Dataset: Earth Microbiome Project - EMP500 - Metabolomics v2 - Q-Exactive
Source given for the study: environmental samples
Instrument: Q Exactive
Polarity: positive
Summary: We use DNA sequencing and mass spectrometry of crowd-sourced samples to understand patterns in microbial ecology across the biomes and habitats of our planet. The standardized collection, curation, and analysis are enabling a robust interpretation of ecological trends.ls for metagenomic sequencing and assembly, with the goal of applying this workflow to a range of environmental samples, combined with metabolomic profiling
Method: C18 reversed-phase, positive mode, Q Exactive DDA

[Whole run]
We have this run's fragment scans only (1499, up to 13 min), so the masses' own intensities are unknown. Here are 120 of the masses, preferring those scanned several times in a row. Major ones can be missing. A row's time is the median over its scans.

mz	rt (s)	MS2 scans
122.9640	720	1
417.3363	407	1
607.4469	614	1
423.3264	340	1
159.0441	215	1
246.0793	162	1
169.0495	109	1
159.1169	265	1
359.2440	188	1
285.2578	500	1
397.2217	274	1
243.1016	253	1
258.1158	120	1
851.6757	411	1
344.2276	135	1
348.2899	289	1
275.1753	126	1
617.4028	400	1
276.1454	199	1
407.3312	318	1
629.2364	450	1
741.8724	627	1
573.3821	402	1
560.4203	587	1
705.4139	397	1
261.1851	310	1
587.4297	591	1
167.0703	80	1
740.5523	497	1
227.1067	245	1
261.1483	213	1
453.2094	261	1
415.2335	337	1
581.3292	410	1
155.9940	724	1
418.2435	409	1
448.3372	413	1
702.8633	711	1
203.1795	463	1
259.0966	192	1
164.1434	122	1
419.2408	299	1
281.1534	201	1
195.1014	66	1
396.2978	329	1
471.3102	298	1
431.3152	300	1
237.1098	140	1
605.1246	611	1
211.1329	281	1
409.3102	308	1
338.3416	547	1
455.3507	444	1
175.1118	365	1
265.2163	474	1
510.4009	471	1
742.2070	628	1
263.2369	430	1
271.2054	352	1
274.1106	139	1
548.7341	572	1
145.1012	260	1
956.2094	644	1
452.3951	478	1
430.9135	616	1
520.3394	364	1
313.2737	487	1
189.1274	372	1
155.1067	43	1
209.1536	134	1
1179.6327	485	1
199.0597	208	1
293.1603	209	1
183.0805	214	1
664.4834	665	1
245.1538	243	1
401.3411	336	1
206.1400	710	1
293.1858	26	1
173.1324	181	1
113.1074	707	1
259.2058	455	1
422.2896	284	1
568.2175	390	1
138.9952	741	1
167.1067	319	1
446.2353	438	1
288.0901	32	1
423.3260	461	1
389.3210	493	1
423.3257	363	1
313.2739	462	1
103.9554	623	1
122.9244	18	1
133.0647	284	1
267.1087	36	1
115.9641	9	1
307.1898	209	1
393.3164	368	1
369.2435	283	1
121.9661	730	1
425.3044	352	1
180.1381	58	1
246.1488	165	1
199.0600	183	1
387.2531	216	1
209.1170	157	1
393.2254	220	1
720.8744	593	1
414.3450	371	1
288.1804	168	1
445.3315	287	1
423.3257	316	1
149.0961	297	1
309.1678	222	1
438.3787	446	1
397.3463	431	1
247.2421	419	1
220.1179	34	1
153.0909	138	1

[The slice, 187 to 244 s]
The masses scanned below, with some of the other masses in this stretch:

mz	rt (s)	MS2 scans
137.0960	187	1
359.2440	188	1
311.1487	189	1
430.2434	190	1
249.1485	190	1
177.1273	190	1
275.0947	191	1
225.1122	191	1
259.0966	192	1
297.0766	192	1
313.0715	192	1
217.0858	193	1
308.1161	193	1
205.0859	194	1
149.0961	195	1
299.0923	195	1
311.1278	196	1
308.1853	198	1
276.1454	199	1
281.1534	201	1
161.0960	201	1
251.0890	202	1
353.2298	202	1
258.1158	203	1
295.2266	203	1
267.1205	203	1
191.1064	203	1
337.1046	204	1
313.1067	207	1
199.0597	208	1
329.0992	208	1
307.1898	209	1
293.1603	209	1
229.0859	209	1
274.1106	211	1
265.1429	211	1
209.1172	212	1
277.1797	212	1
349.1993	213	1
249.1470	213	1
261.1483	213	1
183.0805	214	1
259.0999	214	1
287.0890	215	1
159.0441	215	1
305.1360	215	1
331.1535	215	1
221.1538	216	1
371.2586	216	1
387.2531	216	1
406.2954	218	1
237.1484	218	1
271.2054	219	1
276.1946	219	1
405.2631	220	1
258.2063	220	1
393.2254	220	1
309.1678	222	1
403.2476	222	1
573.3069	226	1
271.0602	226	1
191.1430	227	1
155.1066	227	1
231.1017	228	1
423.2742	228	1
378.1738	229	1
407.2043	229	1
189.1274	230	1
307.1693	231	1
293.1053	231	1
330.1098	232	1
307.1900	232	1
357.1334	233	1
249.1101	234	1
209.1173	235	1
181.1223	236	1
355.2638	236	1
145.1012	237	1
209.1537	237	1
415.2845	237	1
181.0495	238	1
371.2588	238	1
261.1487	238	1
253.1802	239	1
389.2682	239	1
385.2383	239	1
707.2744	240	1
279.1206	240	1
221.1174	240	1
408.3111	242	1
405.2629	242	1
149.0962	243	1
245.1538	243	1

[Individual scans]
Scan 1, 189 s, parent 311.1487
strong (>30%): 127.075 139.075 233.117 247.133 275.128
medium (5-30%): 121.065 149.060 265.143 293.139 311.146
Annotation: Ion C16H23O6+, likely [M+H]+ of C16H22O6; structure open. Confidence 0.93.
Peak formulas, by exact mass:
  121.065 C8H9O+
  127.075 C7H11O2+
  139.075 C8H11O2+
  149.060 C9H9O2+
  233.117 C14H17O3+
  247.133 C15H19O3+
  265.143 C15H21O4+
  275.128 C16H19O4+
  293.139 C16H21O5+
  311.146 precursor

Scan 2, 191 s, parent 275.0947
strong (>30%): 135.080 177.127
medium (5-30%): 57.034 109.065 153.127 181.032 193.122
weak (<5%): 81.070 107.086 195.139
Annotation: Tentative composition C12H19O5S+. Confidence 0.78.
Peak formulas, by exact mass:
  57.034 C3H5O+
  81.070 C6H9+
  107.086 C8H11+
  109.065 C7H9O+
  135.080 C9H11O+
  153.127 C10H17O+
  177.127 C12H17O+
  181.032 C9H9O2S+
  193.122 C12H17O2+
  195.139 C12H19O2+

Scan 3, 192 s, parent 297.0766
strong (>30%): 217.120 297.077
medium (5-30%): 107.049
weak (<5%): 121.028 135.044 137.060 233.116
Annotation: Ion C12H18NaO5S+, likely [M+Na]+ of C12H18O5S; structure open. Confidence 0.77.
Peak formulas, by exact mass:
  107.049 C7H7O+
  217.120 C12H18NaO2+
  297.077 precursor

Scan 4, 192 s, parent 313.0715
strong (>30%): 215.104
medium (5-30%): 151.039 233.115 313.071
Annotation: Ion C12H18NaO6S+, likely [M+Na]+ of C12H18O6S; structure open. Confidence 0.95.
Peak formulas, by exact mass:
  151.039 C8H7O3+
  215.104 C12H16NaO2+
  233.115 C12H18NaO3+
  313.071 precursor

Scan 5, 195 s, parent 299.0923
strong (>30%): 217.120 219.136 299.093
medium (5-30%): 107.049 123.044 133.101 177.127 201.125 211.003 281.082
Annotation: Tentative composition C12H20NaO5S+. Confidence 0.53.
Peak formulas, by exact mass:
  107.049 C7H7O+
  123.044 C7H7O2+
  201.125 C12H18NaO+
  211.003 C7H8NaO4S+
  217.120 C12H18NaO2+
  219.136 C12H20NaO2+
  281.082 C12H18NaO4S+
  299.093 precursor

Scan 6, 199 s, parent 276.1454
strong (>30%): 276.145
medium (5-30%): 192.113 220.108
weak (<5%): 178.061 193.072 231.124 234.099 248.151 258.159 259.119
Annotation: Ion C13H18N5O2+, likely [M+H]+ of C13H17N5O2; structure open. Confidence 0.92.
Peak formulas, by exact mass:
  178.061 C8H8N3O2+
  192.113 C10H14N3O+
  193.072 C8H9N4O2+
  220.108 C11H14N3O2+
  231.124 C12H15N4O+
  234.099 C10H12N5O2+
  248.151 C12H18N5O+
  259.119 C13H15N4O2+
  276.145 precursor

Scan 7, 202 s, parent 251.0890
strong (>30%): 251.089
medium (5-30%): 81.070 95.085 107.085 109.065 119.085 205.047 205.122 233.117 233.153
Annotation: Ion C11H16NaO5+, likely [M+Na]+ of C11H16O5; structure open. Confidence 0.78.
Peak formulas, by exact mass:
  81.070 C6H9+
  95.085 C7H11+
  107.085 C8H11+
  109.065 C7H9O+
  119.085 C9H11+
  205.047 C9H10NaO4+
  251.089 precursor

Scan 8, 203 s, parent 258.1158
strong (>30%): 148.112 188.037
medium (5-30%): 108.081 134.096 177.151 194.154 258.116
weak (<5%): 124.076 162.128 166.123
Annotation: Tentative composition C12H20NO3S+. Another ion of the same compound would help confirm this. Confidence 0.66.
Peak formulas, by exact mass:
  108.081 C7H10N+
  134.096 C9H12N+
  148.112 C10H14N+
  177.151 C12H19N+•
  188.037 C7H10NO3S+
  194.154 C12H20NO+
  258.116 precursor

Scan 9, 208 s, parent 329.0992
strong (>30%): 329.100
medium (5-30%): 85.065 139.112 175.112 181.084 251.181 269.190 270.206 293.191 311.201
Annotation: By mass alone: 139.112 C9H15O+, 85.065 C5H9O+.

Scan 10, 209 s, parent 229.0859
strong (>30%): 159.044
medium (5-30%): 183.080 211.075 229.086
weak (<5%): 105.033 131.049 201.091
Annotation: Composition C14H13O3+; not identified further. Confidence 0.99.
Candidates for C14H12O3 [M+H]+, with the chance of each:
  O=C1c2ccccc2C(=O)C23CCCCC12O3 0.13
  3-methylspiro[2,5-dihydropyran-6,2'-indene]-1',3'-dione, CC1=CCC2(OC1)C(=O)c1ccccc1C2=O 0.08
  3-[(E)-but-1-enyl]-4-hydroxynaphthalene-1,2-dione, CCC=CC1=C(O)c2ccccc2C(=O)C1=O 0.06
  something else 0.73
Peak formulas, by exact mass:
  159.044 C10H7O2+
  183.080 C13H11O+
  201.091 C13H13O2+
  211.075 C14H11O2+
  229.086 precursor

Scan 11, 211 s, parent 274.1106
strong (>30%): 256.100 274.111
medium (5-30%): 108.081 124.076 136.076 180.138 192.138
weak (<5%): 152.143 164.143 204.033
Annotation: Ion C12H20NO4S+, likely [M+H]+ of C12H19NO4S; structure open. Confidence 0.81.
Peak formulas, by exact mass:
  108.081 C7H10N+
  124.076 C7H10NO+
  136.076 C8H10NO+
  164.143 C11H18N+
  180.138 C11H18NO+
  192.138 C12H18NO+
  256.100 C12H18NO3S+
  274.111 precursor

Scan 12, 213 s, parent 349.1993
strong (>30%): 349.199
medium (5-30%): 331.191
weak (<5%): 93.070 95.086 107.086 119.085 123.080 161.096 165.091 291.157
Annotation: Tentative composition C18H30NaO5+. Another ion of the same compound would help confirm this. Confidence 0.56.
Peak formulas, by exact mass:
  93.070 C7H9+
  95.086 C7H11+
  107.086 C8H11+
  119.085 C9H11+
  123.080 C8H11O+
  161.096 C11H13O+
  165.091 C10H13O2+
  291.157 C15H24NaO4+
  349.199 precursor

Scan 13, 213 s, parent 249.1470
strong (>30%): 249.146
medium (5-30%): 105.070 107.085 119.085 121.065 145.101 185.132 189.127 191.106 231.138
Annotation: Neutral losses: C2H4O2 to 189.127. By mass alone: 121.065 C8H9O+, 119.085 C9H11+, 107.085 C8H11+, 105.070 C8H9+.

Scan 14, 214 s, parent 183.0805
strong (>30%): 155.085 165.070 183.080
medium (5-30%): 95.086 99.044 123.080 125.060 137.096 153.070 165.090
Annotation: Composition C13H11O+; not identified further. Confidence 1.00.
Peak formulas, by exact mass:
  153.070 C12H9+
  155.085 C12H11+
  165.070 C13H9+
  183.080 precursor

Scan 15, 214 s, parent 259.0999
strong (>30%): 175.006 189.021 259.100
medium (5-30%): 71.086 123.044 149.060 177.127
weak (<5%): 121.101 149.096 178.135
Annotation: Tentative composition C12H19O4S+. Confidence 0.76.
Peak formulas, by exact mass:
  71.086 C5H11+
  123.044 C7H7O2+
  149.060 C9H9O2+
  149.096 C10H13O+
  175.006 C6H7O4S+
  177.127 C12H17O+
  189.021 C7H9O4S+
  259.100 precursor

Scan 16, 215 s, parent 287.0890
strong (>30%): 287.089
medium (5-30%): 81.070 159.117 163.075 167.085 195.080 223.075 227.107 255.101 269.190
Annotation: Composition C14H16NaO5+; not identified further. Another ion of the same compound would help confirm this. Confidence 0.96.
Peak formulas, by exact mass:
  81.070 C6H9+
  159.117 C12H15+
  163.075 C10H11O2+
  167.085 C13H11+
  195.080 C14H11O+
  287.089 precursor

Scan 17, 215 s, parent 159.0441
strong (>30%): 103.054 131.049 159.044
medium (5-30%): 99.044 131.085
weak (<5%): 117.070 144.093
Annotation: Composition C10H7O2+; not identified further. Confidence 1.00.
Peak formulas, by exact mass:
  103.054 C8H7+
  131.049 C9H7O+
  159.044 precursor

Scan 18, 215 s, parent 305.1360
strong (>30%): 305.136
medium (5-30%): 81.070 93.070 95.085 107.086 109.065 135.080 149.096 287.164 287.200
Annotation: Ion C15H22NaO5+, likely [M+Na]+ of C15H22O5; structure open. A better scan would help confirm this. Confidence 0.89.
Candidates for C15H22O5 [M+Na]+, with the chance of each:
  artemisinin, CC1CCC2C(C)C(=O)OC3OC4(C)CCC1C32OO4 0.08
  Scirpentriol, CC1=CC2OC3C(O)C(O)C(C)(C2(CO)CC1)C31CO1 0.03
  CC(C=CC1(O)C2(C)COC1(C)CC(O)C2)=CC(=O)O 0.03
  something else 0.86
Peak formulas, by exact mass:
  81.070 C6H9+
  93.070 C7H9+
  95.085 C7H11+
  107.086 C8H11+
  109.065 C7H9O+
  135.080 C9H11O+
  149.096 C10H13O+
  305.136 precursor

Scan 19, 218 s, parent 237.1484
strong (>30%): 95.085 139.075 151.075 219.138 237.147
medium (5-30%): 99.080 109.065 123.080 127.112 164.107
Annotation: Neutral losses: H2O to 219.138. By mass alone: 164.107 C10H14NO+, 151.075 C9H11O2+, 139.075 C8H11O2+, 127.112 C8H15O+, 123.080 C8H11O+, 109.065 C7H9O+, 99.080 C6H11O+, 95.085 C7H11+.

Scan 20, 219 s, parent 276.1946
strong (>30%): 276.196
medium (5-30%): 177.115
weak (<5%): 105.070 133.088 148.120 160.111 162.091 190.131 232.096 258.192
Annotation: By mass alone: 105.070 C8H9+.

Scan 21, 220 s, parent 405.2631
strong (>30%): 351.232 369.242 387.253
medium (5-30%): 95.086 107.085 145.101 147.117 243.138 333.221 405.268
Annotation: Ion C24H37O5+, likely [M+H]+ of C24H36O5; structure open. Confidence 0.84.
Peak formulas, by exact mass:
  95.086 C7H11+
  107.085 C8H11+
  243.138 C16H19O2+
  333.221 C24H29O+
  351.232 C24H31O2+
  369.242 C24H33O3+
  387.253 C24H35O4+
  405.268 precursor

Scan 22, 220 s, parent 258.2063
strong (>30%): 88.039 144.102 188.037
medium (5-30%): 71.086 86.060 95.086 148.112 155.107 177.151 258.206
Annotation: Tentative composition C14H28NO3+. A better scan would help confirm this. Confidence 0.88.
Peak formulas, by exact mass:
  71.086 C5H11+
  86.060 C4H8NO+
  88.039 C3H6NO2+
  95.086 C7H11+
  144.102 C7H14NO2+
  155.107 C9H15O2+
  258.206 precursor

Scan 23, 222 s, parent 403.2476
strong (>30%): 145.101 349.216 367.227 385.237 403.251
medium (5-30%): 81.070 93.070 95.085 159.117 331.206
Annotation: C24H34O5, [M+H]+: Dehydrocholic acid or an isomer (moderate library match). CC(CCC(=O)O)C1CCC2C3C(=O)CC4CC(=O)CCC4(C)C3CC(=O)C12C.
Peak formulas, by exact mass:
  81.070 C6H9+
  93.070 C7H9+
  95.085 C7H11+
  159.117 C12H15+
  331.206 C24H27O+
  349.216 C24H29O2+
  367.227 C24H31O3+
  385.237 C24H33O4+
  403.251 precursor

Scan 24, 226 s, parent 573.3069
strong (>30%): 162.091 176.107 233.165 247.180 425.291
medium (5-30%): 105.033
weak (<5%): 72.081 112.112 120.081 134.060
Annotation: Tentative composition C33H41N4O5+. Another ion of the same compound would help confirm this. Confidence 0.69.
Peak formulas, by exact mass:
  105.033 C7H5O+
  162.091 C10H12NO+
  176.107 C11H14NO+
  233.165 C14H21N2O+
  247.180 C15H23N2O+
  425.291 C25H37N4O2+

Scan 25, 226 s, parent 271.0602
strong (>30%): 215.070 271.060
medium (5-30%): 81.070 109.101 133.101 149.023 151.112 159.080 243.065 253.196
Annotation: Composition C15H11O5+; not identified further. Confidence 1.00.
Peak formulas, by exact mass:
  149.023 C8H5O3+
  215.070 C13H11O3+
  243.065 C14H11O4+
  271.060 precursor

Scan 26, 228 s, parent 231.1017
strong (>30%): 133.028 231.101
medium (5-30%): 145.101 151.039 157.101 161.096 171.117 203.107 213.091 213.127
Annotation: Composition C14H15O3+; not identified further. Confidence 0.99.
Peak formulas, by exact mass:
  133.028 C8H5O2+
  151.039 C8H7O3+
  157.101 C12H13+
  161.096 C11H13O+
  203.107 C13H15O2+
  213.091 C14H13O2+
  231.101 precursor

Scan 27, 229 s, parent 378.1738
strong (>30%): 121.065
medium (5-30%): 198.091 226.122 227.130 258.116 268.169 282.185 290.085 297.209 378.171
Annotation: [M+H]+ of C20H27NO4S; best candidate, uncertain: Sulfinalol, COc1ccc(CCC(C)NCC(O)c2ccc(O)c(S(C)=O)c2)cc1. Confidence 0.56.
Candidates for C20H27NO4S [M+H]+, with the chance of each:
  Sulfinalol, COc1ccc(CCC(C)NCC(O)c2ccc(O)c(S(C)=O)c2)cc1 0.56
  something else 0.44
Peak formulas, by exact mass:
  121.065 C8H9O+
  198.091 C13H12NO+
  226.122 C15H16NO+
  227.130 C15H17NO+•
  258.116 C12H20NO3S+
  268.169 C18H22NO+
  282.185 C19H24NO+
  290.085 C15H16NO3S+
  297.209 C20H27NO+•
  378.171 precursor

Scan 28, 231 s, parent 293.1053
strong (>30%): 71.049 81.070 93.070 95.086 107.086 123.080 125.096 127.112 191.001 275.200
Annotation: Tentative formulas, best first: C15H18ClN2O2+, score 0.78; C12H21O6S+, score 0.21. The first would be C15H17ClN2O2 as [M+H]+. If C15H18ClN2O2+: fragments: 191.001 C9H4ClN2O+, 127.112 C8H15O+, 125.096 C8H13O+, 123.080 C8H11O+, 107.086 C8H11+, 95.086 C7H11+, 93.070 C7H9+, 81.070 C6H9+, 71.049 C4H7O+.

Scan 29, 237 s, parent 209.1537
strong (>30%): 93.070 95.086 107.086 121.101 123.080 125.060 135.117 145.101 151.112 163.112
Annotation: Ion C13H21O2+, likely [M+H]+ of C13H20O2; structure open. Confidence 0.73.
Candidates for C13H20O2 [M+H]+, with the chance of each:
  CC(=O)C=CC12OC1(C)CCCC2(C)C 0.11
  hydroxy-beta-ionone, CC(=O)C=CC1=C(C)CC(O)CC1(C)C 0.04
  something else 0.85
Peak formulas, by exact mass:
  93.070 C7H9+
  95.086 C7H11+
  107.086 C8H11+
  123.080 C8H11O+
  125.060 C7H9O2+
  151.112 C10H15O+
  163.112 C11H15O+

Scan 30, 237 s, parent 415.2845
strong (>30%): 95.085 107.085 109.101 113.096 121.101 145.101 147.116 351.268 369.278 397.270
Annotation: Precursor ion composition C26H39O4+; no structure assigned.
Peak formulas, by exact mass:
  95.085 C7H11+
  107.085 C8H11+
  109.101 C8H13+
  113.096 C7H13O+
  351.268 C25H35O+
  369.278 C25H37O2+

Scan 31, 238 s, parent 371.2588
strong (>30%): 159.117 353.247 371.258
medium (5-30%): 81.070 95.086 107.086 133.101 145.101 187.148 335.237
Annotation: Level 4: C24H35O3+.
Peak formulas, by exact mass:
  81.070 C6H9+
  95.086 C7H11+
  107.086 C8H11+
  159.117 C12H15+
  187.148 C14H19+
  335.237 C24H31O+
  353.247 C24H33O2+
  371.258 precursor

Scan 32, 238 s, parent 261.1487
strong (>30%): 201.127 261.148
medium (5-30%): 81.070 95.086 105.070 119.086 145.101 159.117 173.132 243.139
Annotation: Composition C16H21O3+; not identified further. Confidence 1.00.
Peak formulas, by exact mass:
  81.070 C6H9+
  95.086 C7H11+
  105.070 C8H9+
  119.086 C9H11+
  159.117 C12H15+
  173.132 C13H17+
  201.127 C14H17O+
  243.139 C16H19O2+
  261.148 precursor

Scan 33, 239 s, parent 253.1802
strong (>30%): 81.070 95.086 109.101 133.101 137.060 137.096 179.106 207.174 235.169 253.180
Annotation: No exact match. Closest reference: b-Caryophyllene oxide, C=C1CCC2OC2(C)CCC2C1CC2(C)C ([M+H]+ 221.1900), shifted by +31.9898 (+O2). So [M+H]+ of C15H24O3. Treat the relationship as a lead only.
Peak formulas, by exact mass:
  81.070 C6H9+
  95.086 C7H11+
  109.101 C8H13+
  137.060 C8H9O2+
  137.096 C9H13O+
  179.106 C11H15O2+
  235.169 C15H23O2+
  253.180 precursor

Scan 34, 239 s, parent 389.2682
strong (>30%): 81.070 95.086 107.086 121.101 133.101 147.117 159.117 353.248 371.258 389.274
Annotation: C24H36O4, [M+H]+: CC(CCC(=O)O)C1CCC2C3C(=O)CC4CC(=O)CCC4(C)C3CCC12C or an isomer (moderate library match). Could also be CC(CCC(=O)O)C1CCC2C3CC(=O)C4CC(=O)CCC4(C)C3CCC12C.
Peak formulas, by exact mass:
  81.070 C6H9+
  95.086 C7H11+
  107.086 C8H11+
  159.117 C12H15+
  353.248 C24H33O2+
  371.258 C24H35O3+

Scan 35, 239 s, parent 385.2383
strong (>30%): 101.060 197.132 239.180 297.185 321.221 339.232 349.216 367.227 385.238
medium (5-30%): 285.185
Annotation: Composition C24H33O4+; not identified further. Confidence 0.99.
Peak formulas, by exact mass:
  101.060 C5H9O2+
  197.132 C15H17+
  239.180 C18H23+
  285.185 C19H25O2+
  297.185 C20H25O2+
  321.221 C23H29O+
  339.232 C23H31O2+
  349.216 C24H29O2+
  367.227 C24H31O3+
  385.238 precursor

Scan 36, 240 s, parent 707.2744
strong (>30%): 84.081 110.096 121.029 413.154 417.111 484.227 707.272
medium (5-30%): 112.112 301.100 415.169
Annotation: By mass alone: 112.112 C7H14N+, 110.096 C7H12N+, 84.081 C5H10N+.

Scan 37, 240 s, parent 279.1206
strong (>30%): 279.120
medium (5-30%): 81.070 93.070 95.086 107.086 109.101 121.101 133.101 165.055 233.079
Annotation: Composition C13H20NaO5+; not identified further. Another ion of the same compound would help confirm this. Confidence 0.95.
Peak formulas, by exact mass:
  81.070 C6H9+
  93.070 C7H9+
  95.086 C7H11+
  107.086 C8H11+
  109.101 C8H13+
  165.055 C9H9O3+
  233.079 C11H14NaO4+
  279.120 precursor

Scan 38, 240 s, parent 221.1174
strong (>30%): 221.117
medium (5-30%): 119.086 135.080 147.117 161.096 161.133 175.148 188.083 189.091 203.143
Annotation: Composition C13H17O3+; not identified further. Confidence 1.00.
Candidates for C13H16O3 [M+H]+, with the chance of each:
  Precocene II, COc1cc2c(cc1OC)OC(C)(C)C=C2 0.15
  something else 0.85
Peak formulas, by exact mass:
  119.086 C9H11+
  135.080 C9H11O+
  161.096 C11H13O+
  188.083 C12H12O2+•
  189.091 C12H13O2+
  221.117 precursor

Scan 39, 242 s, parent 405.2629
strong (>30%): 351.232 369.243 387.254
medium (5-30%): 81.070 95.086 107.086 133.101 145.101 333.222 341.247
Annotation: Ion C24H37O5+, likely [M+H]+ of C24H36O5; structure open. Confidence 0.83. Likely class: Steroids and steroid derivatives.
Candidates for C24H36O5 [M+H]+, with the chance of each:
  12alpha-hydroxy-3,7-diketocholanic acid, CC(CCC(=O)O)C1CCC2C3C(=O)CC4CC(=O)CCC4(C)C3CC(O)C12C 0.15
  3alpha,12alpha-Dihydroxy-6-oxo-5beta-chol-7-en-24-oic Acid, CC(CCC(=O)O)C1CCC2C3=CC(=O)C4CC(O)CCC4(C)C3CC(O)C21C 0.09
  6,7-diketolithocholic acid, CC(CCC(=O)O)C1CCC2C3C(=O)C(=O)C4CC(O)CCC4(C)C3CCC12C 0.04
  3alpha-Hydroxy-1,7-dioxo-5beta-cholan-24-oic Acid, CC(CCC(=O)O)C1CCC2C3C(=O)CC4CC(O)CC(=O)C4(C)C3CCC12C 0.04
  2beta,3beta-Dihydroxy-6-oxo-5alpha-chol-7-en-24-oic acid, CC(CCC(=O)O)C1CCC2C3=CC(=O)C4CC(O)C(O)CC4(C)C3CCC21C 0.03
  something else 0.65
Peak formulas, by exact mass:
  81.070 C6H9+
  95.086 C7H11+
  107.086 C8H11+
  333.222 C24H29O+
  341.247 C23H33O2+
  351.232 C24H31O2+
  369.243 C24H33O3+
  387.254 C24H35O4+

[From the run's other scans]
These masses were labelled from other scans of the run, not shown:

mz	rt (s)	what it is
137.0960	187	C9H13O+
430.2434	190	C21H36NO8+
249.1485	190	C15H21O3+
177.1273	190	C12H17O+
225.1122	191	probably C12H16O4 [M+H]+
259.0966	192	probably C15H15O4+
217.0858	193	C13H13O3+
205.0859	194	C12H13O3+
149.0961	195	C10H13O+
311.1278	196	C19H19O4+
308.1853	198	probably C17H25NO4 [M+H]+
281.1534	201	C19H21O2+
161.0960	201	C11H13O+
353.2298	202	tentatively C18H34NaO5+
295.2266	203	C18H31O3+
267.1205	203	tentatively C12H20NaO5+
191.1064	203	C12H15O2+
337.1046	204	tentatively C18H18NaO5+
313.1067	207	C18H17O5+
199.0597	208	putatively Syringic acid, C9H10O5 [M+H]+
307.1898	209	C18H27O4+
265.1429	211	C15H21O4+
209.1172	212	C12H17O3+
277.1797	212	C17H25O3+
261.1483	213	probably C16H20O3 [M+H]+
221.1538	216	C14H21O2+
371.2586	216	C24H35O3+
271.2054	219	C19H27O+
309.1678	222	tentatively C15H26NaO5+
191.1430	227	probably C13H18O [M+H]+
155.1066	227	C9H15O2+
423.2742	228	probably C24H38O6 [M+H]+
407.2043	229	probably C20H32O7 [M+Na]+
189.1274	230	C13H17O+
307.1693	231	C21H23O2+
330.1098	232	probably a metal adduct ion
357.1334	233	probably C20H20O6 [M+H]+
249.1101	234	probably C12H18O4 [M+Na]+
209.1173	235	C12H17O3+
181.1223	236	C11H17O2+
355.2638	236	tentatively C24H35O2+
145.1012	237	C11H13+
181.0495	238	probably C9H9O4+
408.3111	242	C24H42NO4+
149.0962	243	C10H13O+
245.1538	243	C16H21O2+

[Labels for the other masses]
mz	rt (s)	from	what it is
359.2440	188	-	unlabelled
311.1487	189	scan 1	probably C16H22O6 [M+H]+
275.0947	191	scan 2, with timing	probably [M+H]+ of the molecule that gives 297.0766 (C12H18O5S)
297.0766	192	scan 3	probably C12H18O5S [M+Na]+
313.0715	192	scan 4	probably C12H18O6S [M+Na]+
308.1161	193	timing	probably [M+NH4]+ of the molecule that gives 313.0715 (C12H18O6S)
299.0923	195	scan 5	tentatively C12H20NaO5S+
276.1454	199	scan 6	probably C13H17N5O2 [M+H]+
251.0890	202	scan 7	probably C11H16O5 [M+Na]+
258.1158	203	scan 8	tentatively C12H20NO3S+
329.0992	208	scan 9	unlabelled
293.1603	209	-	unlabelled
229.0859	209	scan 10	C14H13O3+
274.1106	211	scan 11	probably C12H19NO4S [M+H]+
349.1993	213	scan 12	tentatively C18H30NaO5+
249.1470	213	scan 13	unlabelled
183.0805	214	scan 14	C13H11O+
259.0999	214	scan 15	tentatively C12H19O4S+
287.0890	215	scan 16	probably C14H16NaO5+
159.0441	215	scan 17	C10H7O2+
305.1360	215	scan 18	probably C15H22O5 [M+Na]+
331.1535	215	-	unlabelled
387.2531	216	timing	probably [M+H-H2O]+ of the molecule that gives 405.2631 (C24H36O5)
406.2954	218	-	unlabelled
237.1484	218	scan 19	unlabelled
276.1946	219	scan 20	unlabelled
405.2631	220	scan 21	probably C24H36O5 [M+H]+
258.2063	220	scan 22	tentatively C14H28NO3+
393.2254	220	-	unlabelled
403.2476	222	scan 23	tentatively Dehydrocholic acid or an isomer, C24H34O5 [M+H]+
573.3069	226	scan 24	tentatively C33H41N4O5+
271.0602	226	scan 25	C15H11O5+
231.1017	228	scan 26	C14H15O3+
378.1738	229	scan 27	tentatively Sulfinalol, C20H27NO4S [M+H]+
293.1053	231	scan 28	unlabelled
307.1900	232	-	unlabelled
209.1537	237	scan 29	probably C13H20O2 [M+H]+
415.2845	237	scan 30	C26H39O4+
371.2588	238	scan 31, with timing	probably [M+H-H2O]+ of the molecule that gives 389.2682 (C24H36O4)
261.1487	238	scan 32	C16H21O3+
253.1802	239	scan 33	probably C15H24O3 [M+H]+
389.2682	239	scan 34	tentatively CC(CCC(=O)O)C1CCC2C3C(=O)CC4CC(=O)CCC4(C)C3CCC12C or an isomer, C24H36O4 [M+H]+
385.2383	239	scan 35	C24H33O4+
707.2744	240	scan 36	unlabelled
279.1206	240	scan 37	probably C13H20NaO5+
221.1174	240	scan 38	C13H17O3+
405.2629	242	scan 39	probably C24H36O5 [M+H]+

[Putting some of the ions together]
- At 192 s, 2 masses probably come from one molecule, C12H18O5S: 297.0766 [M+Na]+ and 275.0947 [M+H]+.
- At 192 s, 2 masses probably come from one molecule, C12H18O6S: 313.0715 [M+Na]+ and 308.1161 [M+NH4]+.
- At 220 s, 2 masses probably come from one molecule, C24H36O5: 405.2631 [M+H]+ and 387.2531 [M+H-H2O]+.
- At 239 s, 2 masses probably come from one molecule, tentatively CC(CCC(=O)O)C1CCC2C3C(=O)CC4CC(=O)CCC4(C)C3CCC12C or an isomer (C24H36O4): 389.2682 [M+H]+ and 371.2588 [M+H-H2O]+.